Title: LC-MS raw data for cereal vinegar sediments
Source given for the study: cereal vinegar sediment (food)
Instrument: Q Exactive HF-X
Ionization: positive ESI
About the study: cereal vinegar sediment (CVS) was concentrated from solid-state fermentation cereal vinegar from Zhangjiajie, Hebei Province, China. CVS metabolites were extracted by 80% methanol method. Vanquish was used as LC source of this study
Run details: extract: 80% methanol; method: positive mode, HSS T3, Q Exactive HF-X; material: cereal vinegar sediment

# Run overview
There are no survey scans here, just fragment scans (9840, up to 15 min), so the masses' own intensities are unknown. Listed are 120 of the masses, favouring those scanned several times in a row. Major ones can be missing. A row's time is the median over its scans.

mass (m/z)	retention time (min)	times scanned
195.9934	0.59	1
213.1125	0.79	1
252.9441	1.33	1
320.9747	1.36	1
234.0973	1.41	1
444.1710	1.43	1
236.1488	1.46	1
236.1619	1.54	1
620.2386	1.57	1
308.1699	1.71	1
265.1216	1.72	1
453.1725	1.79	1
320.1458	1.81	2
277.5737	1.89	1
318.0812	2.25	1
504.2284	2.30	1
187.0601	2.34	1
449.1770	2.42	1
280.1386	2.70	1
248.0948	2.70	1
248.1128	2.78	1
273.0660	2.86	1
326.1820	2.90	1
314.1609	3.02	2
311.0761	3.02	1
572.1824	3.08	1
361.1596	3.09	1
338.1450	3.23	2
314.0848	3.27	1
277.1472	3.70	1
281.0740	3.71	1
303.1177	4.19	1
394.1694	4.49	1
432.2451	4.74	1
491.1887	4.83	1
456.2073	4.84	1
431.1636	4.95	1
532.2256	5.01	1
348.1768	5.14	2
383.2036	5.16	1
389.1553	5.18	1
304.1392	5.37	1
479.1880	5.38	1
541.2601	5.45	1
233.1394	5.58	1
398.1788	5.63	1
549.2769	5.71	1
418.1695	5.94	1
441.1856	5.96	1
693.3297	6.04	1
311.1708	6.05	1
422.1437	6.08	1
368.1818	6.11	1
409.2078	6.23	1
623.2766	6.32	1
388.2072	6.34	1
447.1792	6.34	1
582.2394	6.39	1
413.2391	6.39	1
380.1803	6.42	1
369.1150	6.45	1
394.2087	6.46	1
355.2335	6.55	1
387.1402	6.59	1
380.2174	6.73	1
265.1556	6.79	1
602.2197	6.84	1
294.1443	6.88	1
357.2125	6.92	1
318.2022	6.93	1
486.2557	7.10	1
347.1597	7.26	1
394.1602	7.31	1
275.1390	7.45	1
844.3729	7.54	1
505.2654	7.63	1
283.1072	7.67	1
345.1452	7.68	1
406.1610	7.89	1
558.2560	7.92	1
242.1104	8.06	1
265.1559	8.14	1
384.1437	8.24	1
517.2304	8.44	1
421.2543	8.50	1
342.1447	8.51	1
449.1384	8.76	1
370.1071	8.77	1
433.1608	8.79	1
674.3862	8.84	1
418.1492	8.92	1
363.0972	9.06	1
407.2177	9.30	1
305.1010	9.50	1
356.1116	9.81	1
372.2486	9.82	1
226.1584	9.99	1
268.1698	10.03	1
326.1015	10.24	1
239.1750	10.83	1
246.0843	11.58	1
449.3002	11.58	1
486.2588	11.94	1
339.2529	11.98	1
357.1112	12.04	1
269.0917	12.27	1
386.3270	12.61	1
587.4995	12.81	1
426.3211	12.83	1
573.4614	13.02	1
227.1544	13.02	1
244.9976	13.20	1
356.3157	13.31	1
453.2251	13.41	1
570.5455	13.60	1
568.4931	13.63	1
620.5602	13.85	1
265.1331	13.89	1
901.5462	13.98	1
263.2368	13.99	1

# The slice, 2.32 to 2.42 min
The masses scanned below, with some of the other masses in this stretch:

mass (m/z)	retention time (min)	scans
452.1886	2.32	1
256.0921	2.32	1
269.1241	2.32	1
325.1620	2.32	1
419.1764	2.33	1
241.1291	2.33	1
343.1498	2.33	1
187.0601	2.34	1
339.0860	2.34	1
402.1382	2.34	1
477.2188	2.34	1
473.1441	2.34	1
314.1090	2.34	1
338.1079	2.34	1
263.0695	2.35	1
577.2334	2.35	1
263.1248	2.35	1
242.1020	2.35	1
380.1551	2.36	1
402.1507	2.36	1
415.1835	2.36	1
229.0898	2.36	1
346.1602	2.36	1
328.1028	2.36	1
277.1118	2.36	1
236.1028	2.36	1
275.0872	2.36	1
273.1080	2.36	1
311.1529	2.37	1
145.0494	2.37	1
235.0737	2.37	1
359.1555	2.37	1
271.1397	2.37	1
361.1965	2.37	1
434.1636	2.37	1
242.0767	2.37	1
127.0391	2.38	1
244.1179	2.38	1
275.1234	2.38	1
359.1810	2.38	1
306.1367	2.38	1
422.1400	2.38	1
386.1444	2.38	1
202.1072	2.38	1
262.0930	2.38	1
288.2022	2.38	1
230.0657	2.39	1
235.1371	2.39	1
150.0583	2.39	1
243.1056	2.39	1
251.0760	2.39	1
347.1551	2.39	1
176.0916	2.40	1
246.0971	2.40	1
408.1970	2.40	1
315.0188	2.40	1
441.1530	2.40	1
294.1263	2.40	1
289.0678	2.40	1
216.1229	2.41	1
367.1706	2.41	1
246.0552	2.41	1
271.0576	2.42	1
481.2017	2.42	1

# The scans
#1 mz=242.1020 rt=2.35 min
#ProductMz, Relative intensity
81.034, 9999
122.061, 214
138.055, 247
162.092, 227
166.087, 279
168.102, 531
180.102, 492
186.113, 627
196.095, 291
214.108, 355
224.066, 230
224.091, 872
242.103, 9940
The ion is C11H16NO5+. Confidence 1.00.
Fragment ions: m/z 81.034 C5H5O+; m/z 168.102 C9H14NO2+ loss of C2H2O3; m/z 180.102 C10H14NO2+ loss of CH2O3; m/z 186.113 C9H16NO3+ loss of C2O2; m/z 242.103 precursor

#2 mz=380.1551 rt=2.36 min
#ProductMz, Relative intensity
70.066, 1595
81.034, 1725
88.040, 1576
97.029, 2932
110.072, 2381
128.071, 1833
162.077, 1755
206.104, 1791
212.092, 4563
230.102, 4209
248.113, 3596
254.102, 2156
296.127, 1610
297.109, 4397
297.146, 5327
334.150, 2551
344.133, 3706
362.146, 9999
Mass differences fit H2O to 362.146, CH2O2 to 334.150, C5H8O4 to 248.113. Low-mass fragments fit 162.077 C6H12NO4+, 128.071 C6H10NO2+, 110.072 C5H8N3+, 97.029 C5H5O2+, 88.040 C3H6NO2+, 81.034 C5H5O+, 70.066 C4H8N+. Often a marker: 110.072 (histidine immonium), 70.066 (proline immonium); isomers are possible.

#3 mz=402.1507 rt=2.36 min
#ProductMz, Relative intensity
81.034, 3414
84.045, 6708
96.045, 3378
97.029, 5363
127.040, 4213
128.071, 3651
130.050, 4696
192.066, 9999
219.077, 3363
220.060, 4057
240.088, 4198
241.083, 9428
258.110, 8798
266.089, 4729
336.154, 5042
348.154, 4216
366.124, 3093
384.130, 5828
Ranked ion formulas (unconfirmed): C16H24N3O9+ 0.51. Under C16H24N3O9+: assigned product ions: 266.089 C9H16NO8+, 258.110 C10H16N3O5+, 241.083 C10H13N2O5+, 240.088 C11H14NO5+, 219.077 C11H11N2O3+, 192.066 C10H10NO3+, 130.050 C5H8NO3+, 128.071 C6H10NO2+, 127.040 C6H7O3+, 97.029 C5H5O2+, 96.045 C5H6NO+, 84.045 C4H6NO+, 81.034 C5H5O+.

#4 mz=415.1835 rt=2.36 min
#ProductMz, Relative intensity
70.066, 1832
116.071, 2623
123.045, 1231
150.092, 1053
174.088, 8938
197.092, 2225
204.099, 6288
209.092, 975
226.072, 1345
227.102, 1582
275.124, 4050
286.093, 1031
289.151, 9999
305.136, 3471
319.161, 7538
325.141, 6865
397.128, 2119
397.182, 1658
Low-mass fragments fit 174.088 C6H12N3O3+, 150.092 C9H12NO+, 123.045 C7H7O2+, 116.071 C5H10NO2+, 70.066 C4H8N+. Often a marker: 70.066 (proline immonium); isomers are possible.

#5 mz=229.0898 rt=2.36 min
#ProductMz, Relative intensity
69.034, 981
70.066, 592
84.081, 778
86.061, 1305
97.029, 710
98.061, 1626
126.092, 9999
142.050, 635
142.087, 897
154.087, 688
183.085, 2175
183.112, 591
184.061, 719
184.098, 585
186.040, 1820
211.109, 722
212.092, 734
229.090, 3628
Mass differences fit CH2O2 to 183.085. Low-mass fragments fit 154.087 C8H12NO2+, 97.029 C5H5O2+, 69.034 C4H5O+.

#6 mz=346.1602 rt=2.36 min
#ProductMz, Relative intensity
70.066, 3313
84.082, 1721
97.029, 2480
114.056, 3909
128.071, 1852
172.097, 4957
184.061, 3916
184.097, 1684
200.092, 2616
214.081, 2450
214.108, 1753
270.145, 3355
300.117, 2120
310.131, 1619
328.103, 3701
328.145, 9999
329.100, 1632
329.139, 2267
Low-mass fragments fit 172.097 C8H14NO3+, 128.071 C6H10NO2+, 114.056 C5H8NO2+, 97.029 C5H5O2+, 84.082 C5H10N+, 70.066 C4H8N+. Often a marker: 84.082 (lysine or pipecolate immonium), 70.066 (proline immonium); isomers are possible.

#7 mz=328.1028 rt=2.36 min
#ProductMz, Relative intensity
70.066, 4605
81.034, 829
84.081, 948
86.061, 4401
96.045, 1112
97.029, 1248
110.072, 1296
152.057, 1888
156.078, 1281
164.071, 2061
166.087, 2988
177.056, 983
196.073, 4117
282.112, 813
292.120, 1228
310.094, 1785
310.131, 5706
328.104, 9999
Best ion formula, uncertain: C14H18NO8+. Confidence 0.56.
Fragment ions: m/z 70.066 C4H8N+; m/z 81.034 C5H5O+; m/z 84.081 C5H10N+; m/z 86.061 C4H8NO+; m/z 96.045 C5H6NO+; m/z 97.029 C5H5O2+; m/z 164.071 C9H10NO2+; m/z 166.087 C9H12NO2+; m/z 177.056 C10H9O3+; m/z 310.094 C14H16NO7+ loss of H2O; m/z 328.104 precursor

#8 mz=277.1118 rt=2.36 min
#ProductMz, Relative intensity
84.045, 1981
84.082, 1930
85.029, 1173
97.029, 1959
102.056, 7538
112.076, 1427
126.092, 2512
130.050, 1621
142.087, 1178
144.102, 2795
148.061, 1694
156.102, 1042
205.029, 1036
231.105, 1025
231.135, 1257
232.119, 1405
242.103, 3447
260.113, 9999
Low-mass fragments fit 148.061 C5H10NO4+, 112.076 C6H10NO+, 97.029 C5H5O2+, 85.029 C4H5O2+, 84.082 C5H10N+, 84.045 C4H6NO+. Often a marker: 84.082 (lysine or pipecolate immonium), 84.045 (glutamate or glutamine fragment); isomers are possible.

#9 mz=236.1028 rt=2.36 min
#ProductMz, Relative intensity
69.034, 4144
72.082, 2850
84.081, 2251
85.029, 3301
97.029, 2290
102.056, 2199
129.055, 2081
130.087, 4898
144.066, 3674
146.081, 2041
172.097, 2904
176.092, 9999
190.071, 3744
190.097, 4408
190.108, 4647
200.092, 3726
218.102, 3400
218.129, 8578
Mass differences fit CH2O2 to 190.097. Low-mass fragments fit 172.097 C8H14NO3+, 144.066 C6H10NO3+, 130.087 C6H12NO2+, 129.055 C6H9O3+, 102.056 C4H8NO2+, 97.029 C5H5O2+, 85.029 C4H5O2+, 84.081 C5H10N+, 72.082 C4H10N+, 69.034 C4H5O+. Often a marker: 84.081 (lysine or pipecolate immonium); isomers are possible.

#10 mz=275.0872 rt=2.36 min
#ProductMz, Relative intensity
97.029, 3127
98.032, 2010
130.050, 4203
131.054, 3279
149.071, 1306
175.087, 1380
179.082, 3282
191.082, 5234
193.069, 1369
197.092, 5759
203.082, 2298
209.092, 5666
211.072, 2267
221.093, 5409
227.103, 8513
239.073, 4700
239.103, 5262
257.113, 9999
Mass differences fit CH2O2 + H2O to 211.072. Low-mass fragments fit 130.050 C5H8NO3+, 97.029 C5H5O2+.

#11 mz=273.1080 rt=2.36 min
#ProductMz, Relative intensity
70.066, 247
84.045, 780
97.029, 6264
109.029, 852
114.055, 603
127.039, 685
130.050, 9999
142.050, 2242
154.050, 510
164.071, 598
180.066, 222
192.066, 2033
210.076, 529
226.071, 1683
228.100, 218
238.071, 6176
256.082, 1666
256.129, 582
The ion is C11H17N2O6+. Confidence 1.00.
Fragment ions: m/z 84.045 C4H6NO+; m/z 97.029 C5H5O2+; m/z 109.029 C6H5O2+; m/z 114.055 C5H8NO2+; m/z 127.039 C6H7O3+; m/z 130.050 C5H8NO3+; m/z 142.050 C6H8NO3+; m/z 154.050 C7H8NO3+; m/z 164.071 C9H10NO2+; m/z 192.066 C10H10NO3+; m/z 226.071 C10H12NO5+ loss of CH5NO; m/z 238.071 C11H12NO5+ loss of H2O + NH3; m/z 256.082 C11H14NO6+ loss of NH3

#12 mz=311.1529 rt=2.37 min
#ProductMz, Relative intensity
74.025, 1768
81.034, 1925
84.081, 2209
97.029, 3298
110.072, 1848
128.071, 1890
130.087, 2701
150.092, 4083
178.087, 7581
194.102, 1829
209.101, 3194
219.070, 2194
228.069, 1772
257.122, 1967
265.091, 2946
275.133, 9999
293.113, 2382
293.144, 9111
Mass differences fit H2O to 293.144, 2 H2O to 275.133, 3 H2O to 257.122. Low-mass fragments fit 150.092 C9H12NO+, 130.087 C6H12NO2+, 128.071 C6H10NO2+, 110.072 C5H8N3+, 97.029 C5H5O2+, 84.081 C5H10N+, 81.034 C5H5O+. Often a marker: 110.072 (histidine immonium), 84.081 (lysine or pipecolate immonium); isomers are possible.

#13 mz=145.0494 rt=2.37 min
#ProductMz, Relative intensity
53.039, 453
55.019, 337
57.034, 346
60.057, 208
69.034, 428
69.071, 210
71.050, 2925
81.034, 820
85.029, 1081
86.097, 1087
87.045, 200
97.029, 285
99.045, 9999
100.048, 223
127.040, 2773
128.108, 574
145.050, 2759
Mass differences fit H2O to 127.040, CH2O2 to 99.045, C2H4O2 to 85.029, C2H2O3 to 71.050. Low-mass fragments fit 127.040 C6H7O3+, 99.045 C5H7O2+, 85.029 C4H5O2+, 81.034 C5H5O+, 71.050 C4H7O+.

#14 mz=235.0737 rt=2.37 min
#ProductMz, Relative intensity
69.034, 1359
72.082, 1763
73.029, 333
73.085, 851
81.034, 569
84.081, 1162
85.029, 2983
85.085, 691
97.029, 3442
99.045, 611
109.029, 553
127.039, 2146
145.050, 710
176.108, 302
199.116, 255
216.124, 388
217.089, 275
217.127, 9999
Low-mass fragments fit 145.050 C6H9O4+, 127.039 C6H7O3+, 109.029 C6H5O2+, 99.045 C5H7O2+, 97.029 C5H5O2+, 85.029 C4H5O2+, 84.081 C5H10N+, 81.034 C5H5O+, 72.082 C4H10N+, 69.034 C4H5O+.

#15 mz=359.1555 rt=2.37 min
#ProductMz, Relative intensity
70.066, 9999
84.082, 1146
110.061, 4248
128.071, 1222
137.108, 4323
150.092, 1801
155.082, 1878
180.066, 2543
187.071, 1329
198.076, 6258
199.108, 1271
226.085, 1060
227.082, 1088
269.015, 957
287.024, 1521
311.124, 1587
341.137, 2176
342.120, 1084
Best ion formula, uncertain: C14H23N4O7+. This ion alone may not settle the call. Confidence 0.74.
Fragment ions: m/z 70.066 C4H8N+; m/z 84.082 C5H10N+; m/z 110.061 C6H8NO+; m/z 128.071 C6H10NO2+; m/z 137.108 C8H13N2+; m/z 150.092 C9H12NO+; m/z 155.082 C7H11N2O2+; m/z 180.066 C9H10NO3+; m/z 187.071 C7H11N2O4+; m/z 198.076 C9H12NO4+; m/z 199.108 C9H15N2O3+; m/z 226.085 C11H14O5+•; m/z 227.082 C13H11N2O2+

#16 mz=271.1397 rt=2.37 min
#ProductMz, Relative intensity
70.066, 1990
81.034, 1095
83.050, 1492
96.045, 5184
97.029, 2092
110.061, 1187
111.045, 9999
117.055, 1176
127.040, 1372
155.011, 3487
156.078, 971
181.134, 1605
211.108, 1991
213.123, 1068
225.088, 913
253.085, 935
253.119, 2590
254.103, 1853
Low-mass fragments fit 156.078 C6H10N3O2+, 110.061 C6H8NO+, 96.045 C5H6NO+, 70.066 C4H8N+. Often a marker: 70.066 (proline immonium); isomers are possible.

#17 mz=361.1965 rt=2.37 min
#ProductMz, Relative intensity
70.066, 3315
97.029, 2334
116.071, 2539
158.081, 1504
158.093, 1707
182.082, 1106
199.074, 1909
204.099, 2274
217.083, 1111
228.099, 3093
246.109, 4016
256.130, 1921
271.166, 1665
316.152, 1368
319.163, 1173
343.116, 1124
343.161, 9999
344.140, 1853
Low-mass fragments fit 158.093 C6H12N3O2+, 116.071 C5H10NO2+, 97.029 C5H5O2+, 70.066 C4H8N+. Often a marker: 70.066 (proline immonium); isomers are possible.

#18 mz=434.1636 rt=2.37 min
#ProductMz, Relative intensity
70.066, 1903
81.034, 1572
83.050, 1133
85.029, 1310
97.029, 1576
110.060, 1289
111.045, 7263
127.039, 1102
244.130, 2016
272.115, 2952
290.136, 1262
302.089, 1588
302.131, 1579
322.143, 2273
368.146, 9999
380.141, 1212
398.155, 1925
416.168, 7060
The ion is C16H29NNaO11+. This ion alone may not settle the call.

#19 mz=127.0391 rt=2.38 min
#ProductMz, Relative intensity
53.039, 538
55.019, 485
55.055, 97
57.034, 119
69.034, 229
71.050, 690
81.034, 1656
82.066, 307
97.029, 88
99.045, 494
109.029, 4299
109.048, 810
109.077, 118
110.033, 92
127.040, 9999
The ion is C6H7O3+. May be an in-source fragment. Confidence 1.00.
Fragment ions: m/z 53.039 C4H5+ loss of C2H2O3; m/z 55.019 C3H3O+ loss of C3H4O2; m/z 69.034 C4H5O+ loss of C2H2O2; m/z 71.050 C4H7O+ loss of C2O2; m/z 81.034 C5H5O+ loss of CH2O2; m/z 99.045 C5H7O2+ loss of CO; m/z 109.029 C6H5O2+ loss of H2O; m/z 127.040 precursor

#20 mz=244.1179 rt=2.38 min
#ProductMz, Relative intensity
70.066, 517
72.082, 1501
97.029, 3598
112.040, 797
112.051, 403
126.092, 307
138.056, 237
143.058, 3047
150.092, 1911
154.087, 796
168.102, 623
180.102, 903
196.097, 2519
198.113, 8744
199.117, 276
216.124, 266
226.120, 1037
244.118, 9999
The ion is C11H18NO5+. Confidence 0.99.
Fragment ions: m/z 70.066 C4H8N+; m/z 72.082 C4H10N+; m/z 97.029 C5H5O2+; m/z 112.040 C5H6NO2+; m/z 150.092 C9H12NO+ loss of C2H6O4; m/z 154.087 C8H12NO2+ loss of C3H6O3; m/z 168.102 C9H14NO2+ loss of C2H4O3; m/z 180.102 C10H14NO2+ loss of CH2O2 + H2O; m/z 196.097 C10H14NO3+ loss of CH4O2; m/z 198.113 C10H16NO3+ loss of CH2O2; m/z 244.118 precursor

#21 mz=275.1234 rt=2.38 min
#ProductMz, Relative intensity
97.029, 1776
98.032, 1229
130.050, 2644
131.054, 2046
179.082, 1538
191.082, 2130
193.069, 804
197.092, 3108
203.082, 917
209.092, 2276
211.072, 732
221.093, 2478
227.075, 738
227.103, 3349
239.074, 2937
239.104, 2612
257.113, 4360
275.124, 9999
Likely formula C11H18N2O6 ([M+H]+, ion C11H19N2O6+). Confidence 0.98.
Fragment ions: m/z 97.029 C5H5O2+; m/z 130.050 C5H8NO3+; m/z 179.082 C9H11N2O2+; m/z 191.082 C10H11N2O2+; m/z 197.092 C9H13N2O3+ loss of C2H6O3; m/z 203.082 C11H11N2O2+; m/z 209.092 C10H13N2O3+; m/z 211.072 C9H11N2O4+; m/z 221.093 C11H13N2O3+ loss of 3 H2O; m/z 227.103 C10H15N2O4+ loss of CH4O2; m/z 239.104 C11H15N2O4+ loss of 2 H2O; m/z 275.124 precursor

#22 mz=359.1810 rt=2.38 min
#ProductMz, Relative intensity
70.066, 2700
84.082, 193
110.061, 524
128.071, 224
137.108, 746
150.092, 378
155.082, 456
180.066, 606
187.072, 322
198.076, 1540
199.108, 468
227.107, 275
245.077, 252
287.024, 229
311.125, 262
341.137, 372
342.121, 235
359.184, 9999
Ranked ion formulas (unconfirmed): C16H27N2O7+ 0.53. Under C16H27N2O7+: assigned ions: 311.125 C14H19N2O6+, 227.107 C15H15O2+, 199.108 C9H15N2O3+, 198.076 C9H12NO4+, 187.072 C7H11N2O4+, 180.066 C9H10NO3+, 155.082 C7H11N2O2+, 150.092 C9H12NO+, 137.108 C8H13N2+, 128.071 C6H10NO2+, 110.061 C6H8NO+, 84.082 C5H10N+, 70.066 C4H8N+.

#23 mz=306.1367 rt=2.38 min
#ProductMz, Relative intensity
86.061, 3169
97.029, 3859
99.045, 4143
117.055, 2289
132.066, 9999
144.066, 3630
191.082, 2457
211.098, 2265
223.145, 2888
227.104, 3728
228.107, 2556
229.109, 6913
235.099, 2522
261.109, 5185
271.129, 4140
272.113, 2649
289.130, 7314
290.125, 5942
Low-mass fragments fit 144.066 C6H10NO3+, 132.066 C5H10NO3+, 117.055 C5H9O3+, 99.045 C5H7O2+, 97.029 C5H5O2+, 86.061 C4H8NO+.

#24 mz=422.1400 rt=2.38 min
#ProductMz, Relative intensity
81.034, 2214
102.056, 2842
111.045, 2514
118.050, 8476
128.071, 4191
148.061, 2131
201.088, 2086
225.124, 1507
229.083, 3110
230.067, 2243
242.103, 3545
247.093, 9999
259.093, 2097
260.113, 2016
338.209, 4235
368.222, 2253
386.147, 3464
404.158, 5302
Likely formula C15H23N3O11 ([M+H]+, ion C15H24N3O11+). Confidence 0.91.
Fragment ions: m/z 81.034 C5H5O+; m/z 102.056 C4H8NO2+; m/z 111.045 C6H7O2+; m/z 118.050 C4H8NO3+; m/z 128.071 C6H10NO2+; m/z 148.061 C5H10NO4+; m/z 201.088 C8H13N2O4+; m/z 225.124 C11H17N2O3+; m/z 229.083 C9H13N2O5+; m/z 230.067 C9H12NO6+; m/z 242.103 C11H16NO5+; m/z 247.093 C9H15N2O6+; m/z 259.093 C10H15N2O6+

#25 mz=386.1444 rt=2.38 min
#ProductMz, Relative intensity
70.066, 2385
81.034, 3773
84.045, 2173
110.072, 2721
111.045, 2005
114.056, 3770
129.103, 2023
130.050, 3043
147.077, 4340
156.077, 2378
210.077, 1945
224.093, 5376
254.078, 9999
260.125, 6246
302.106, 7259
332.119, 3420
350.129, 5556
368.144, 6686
Mass differences fit C6H10O5 to 224.093. Low-mass fragments fit 156.077 C6H10N3O2+, 147.077 C5H11N2O3+, 130.050 C5H8NO3+, 129.103 C6H13N2O+, 114.056 C5H8NO2+, 111.045 C6H7O2+, 110.072 C5H8N3+, 84.045 C4H6NO+, 81.034 C5H5O+, 70.066 C4H8N+. Often a marker: 110.072 (histidine immonium), 84.045 (glutamate or glutamine fragment), 70.066 (proline immonium); isomers are possible.

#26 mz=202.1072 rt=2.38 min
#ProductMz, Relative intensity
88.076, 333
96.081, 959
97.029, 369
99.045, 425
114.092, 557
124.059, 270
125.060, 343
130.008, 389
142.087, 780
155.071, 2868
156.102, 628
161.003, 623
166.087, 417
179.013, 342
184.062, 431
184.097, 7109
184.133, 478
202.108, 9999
The ion is C9H16NO4+. Confidence 1.00.
Fragment ions: m/z 88.076 C4H10NO+; m/z 96.081 C6H10N+; m/z 97.029 C5H5O2+; m/z 99.045 C5H7O2+; m/z 114.092 C6H12NO+ loss of C3H4O3; m/z 125.060 C7H9O2+ loss of C2H7NO2; m/z 142.087 C7H12NO2+ loss of C2H4O2; m/z 155.071 C8H11O3+ loss of CH5NO; m/z 156.102 C8H14NO2+ loss of CH2O2; m/z 166.087 C9H12NO2+ loss of 2 H2O; m/z 184.097 C9H14NO3+ loss of H2O; m/z 202.108 precursor

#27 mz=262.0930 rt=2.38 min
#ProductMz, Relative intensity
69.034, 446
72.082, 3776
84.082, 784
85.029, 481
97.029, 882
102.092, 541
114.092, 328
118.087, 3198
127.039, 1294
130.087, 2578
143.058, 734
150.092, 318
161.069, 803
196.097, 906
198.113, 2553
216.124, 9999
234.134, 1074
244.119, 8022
Low-mass fragments fit 130.087 C6H12NO2+, 127.039 C6H7O3+, 118.087 C5H12NO2+, 102.092 C5H12NO+, 97.029 C5H5O2+, 84.082 C5H10N+, 72.082 C4H10N+.

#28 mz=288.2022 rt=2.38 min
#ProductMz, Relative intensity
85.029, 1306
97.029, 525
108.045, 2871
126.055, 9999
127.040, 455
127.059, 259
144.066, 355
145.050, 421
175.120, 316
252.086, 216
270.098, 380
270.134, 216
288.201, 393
Low-mass fragments fit 85.029 C4H5O2+.

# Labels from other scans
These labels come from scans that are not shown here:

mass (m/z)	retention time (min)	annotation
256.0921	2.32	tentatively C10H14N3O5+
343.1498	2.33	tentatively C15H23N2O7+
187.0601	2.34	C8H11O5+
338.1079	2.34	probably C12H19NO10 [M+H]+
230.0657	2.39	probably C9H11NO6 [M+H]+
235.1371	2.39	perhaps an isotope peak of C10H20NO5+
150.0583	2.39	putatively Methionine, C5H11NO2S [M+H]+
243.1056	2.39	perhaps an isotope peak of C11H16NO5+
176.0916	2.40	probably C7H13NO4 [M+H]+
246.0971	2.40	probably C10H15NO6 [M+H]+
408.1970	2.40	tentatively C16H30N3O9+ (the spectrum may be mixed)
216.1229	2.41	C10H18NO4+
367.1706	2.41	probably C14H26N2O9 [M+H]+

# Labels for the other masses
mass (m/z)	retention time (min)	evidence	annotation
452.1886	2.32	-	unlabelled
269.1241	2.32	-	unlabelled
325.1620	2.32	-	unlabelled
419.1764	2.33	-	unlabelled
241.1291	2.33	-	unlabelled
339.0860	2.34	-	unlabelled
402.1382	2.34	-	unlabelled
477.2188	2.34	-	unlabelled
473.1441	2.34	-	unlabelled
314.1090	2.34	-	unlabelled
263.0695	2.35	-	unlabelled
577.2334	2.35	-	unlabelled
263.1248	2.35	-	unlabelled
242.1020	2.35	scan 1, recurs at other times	C11H16NO5+ (perhaps background, or a peak's tail)
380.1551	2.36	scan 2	unlabelled
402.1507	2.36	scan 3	unlabelled
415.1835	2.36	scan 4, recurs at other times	unlabelled (perhaps background, or a peak's tail)
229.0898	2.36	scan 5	unlabelled
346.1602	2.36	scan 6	unlabelled
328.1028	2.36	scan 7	tentatively C14H18NO8+
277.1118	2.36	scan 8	unlabelled
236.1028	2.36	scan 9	unlabelled
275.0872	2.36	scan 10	unlabelled
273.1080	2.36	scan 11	C11H17N2O6+
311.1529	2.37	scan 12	unlabelled
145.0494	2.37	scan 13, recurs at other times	unlabelled (perhaps background, or a peak's tail)
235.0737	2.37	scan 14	unlabelled
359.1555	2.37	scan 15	tentatively C14H23N4O7+
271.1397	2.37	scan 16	unlabelled
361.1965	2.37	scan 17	unlabelled
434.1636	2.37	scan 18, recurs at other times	probably C16H29NNaO11+ (perhaps background, or a peak's tail)
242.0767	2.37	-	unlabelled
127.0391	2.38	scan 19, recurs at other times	C6H7O3+ (perhaps background, or a peak's tail)
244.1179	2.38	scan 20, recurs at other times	C11H18NO5+ (perhaps background, or a peak's tail)
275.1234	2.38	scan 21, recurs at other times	probably C11H18N2O6 [M+H]+ (perhaps background, or a peak's tail)
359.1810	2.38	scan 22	unlabelled
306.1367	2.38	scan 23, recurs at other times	unlabelled (perhaps background, or a peak's tail)
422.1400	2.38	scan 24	probably C15H23N3O11 [M+H]+
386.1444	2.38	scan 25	unlabelled
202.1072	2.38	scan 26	C9H16NO4+
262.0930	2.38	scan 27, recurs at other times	unlabelled (perhaps background, or a peak's tail)
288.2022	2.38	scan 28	unlabelled
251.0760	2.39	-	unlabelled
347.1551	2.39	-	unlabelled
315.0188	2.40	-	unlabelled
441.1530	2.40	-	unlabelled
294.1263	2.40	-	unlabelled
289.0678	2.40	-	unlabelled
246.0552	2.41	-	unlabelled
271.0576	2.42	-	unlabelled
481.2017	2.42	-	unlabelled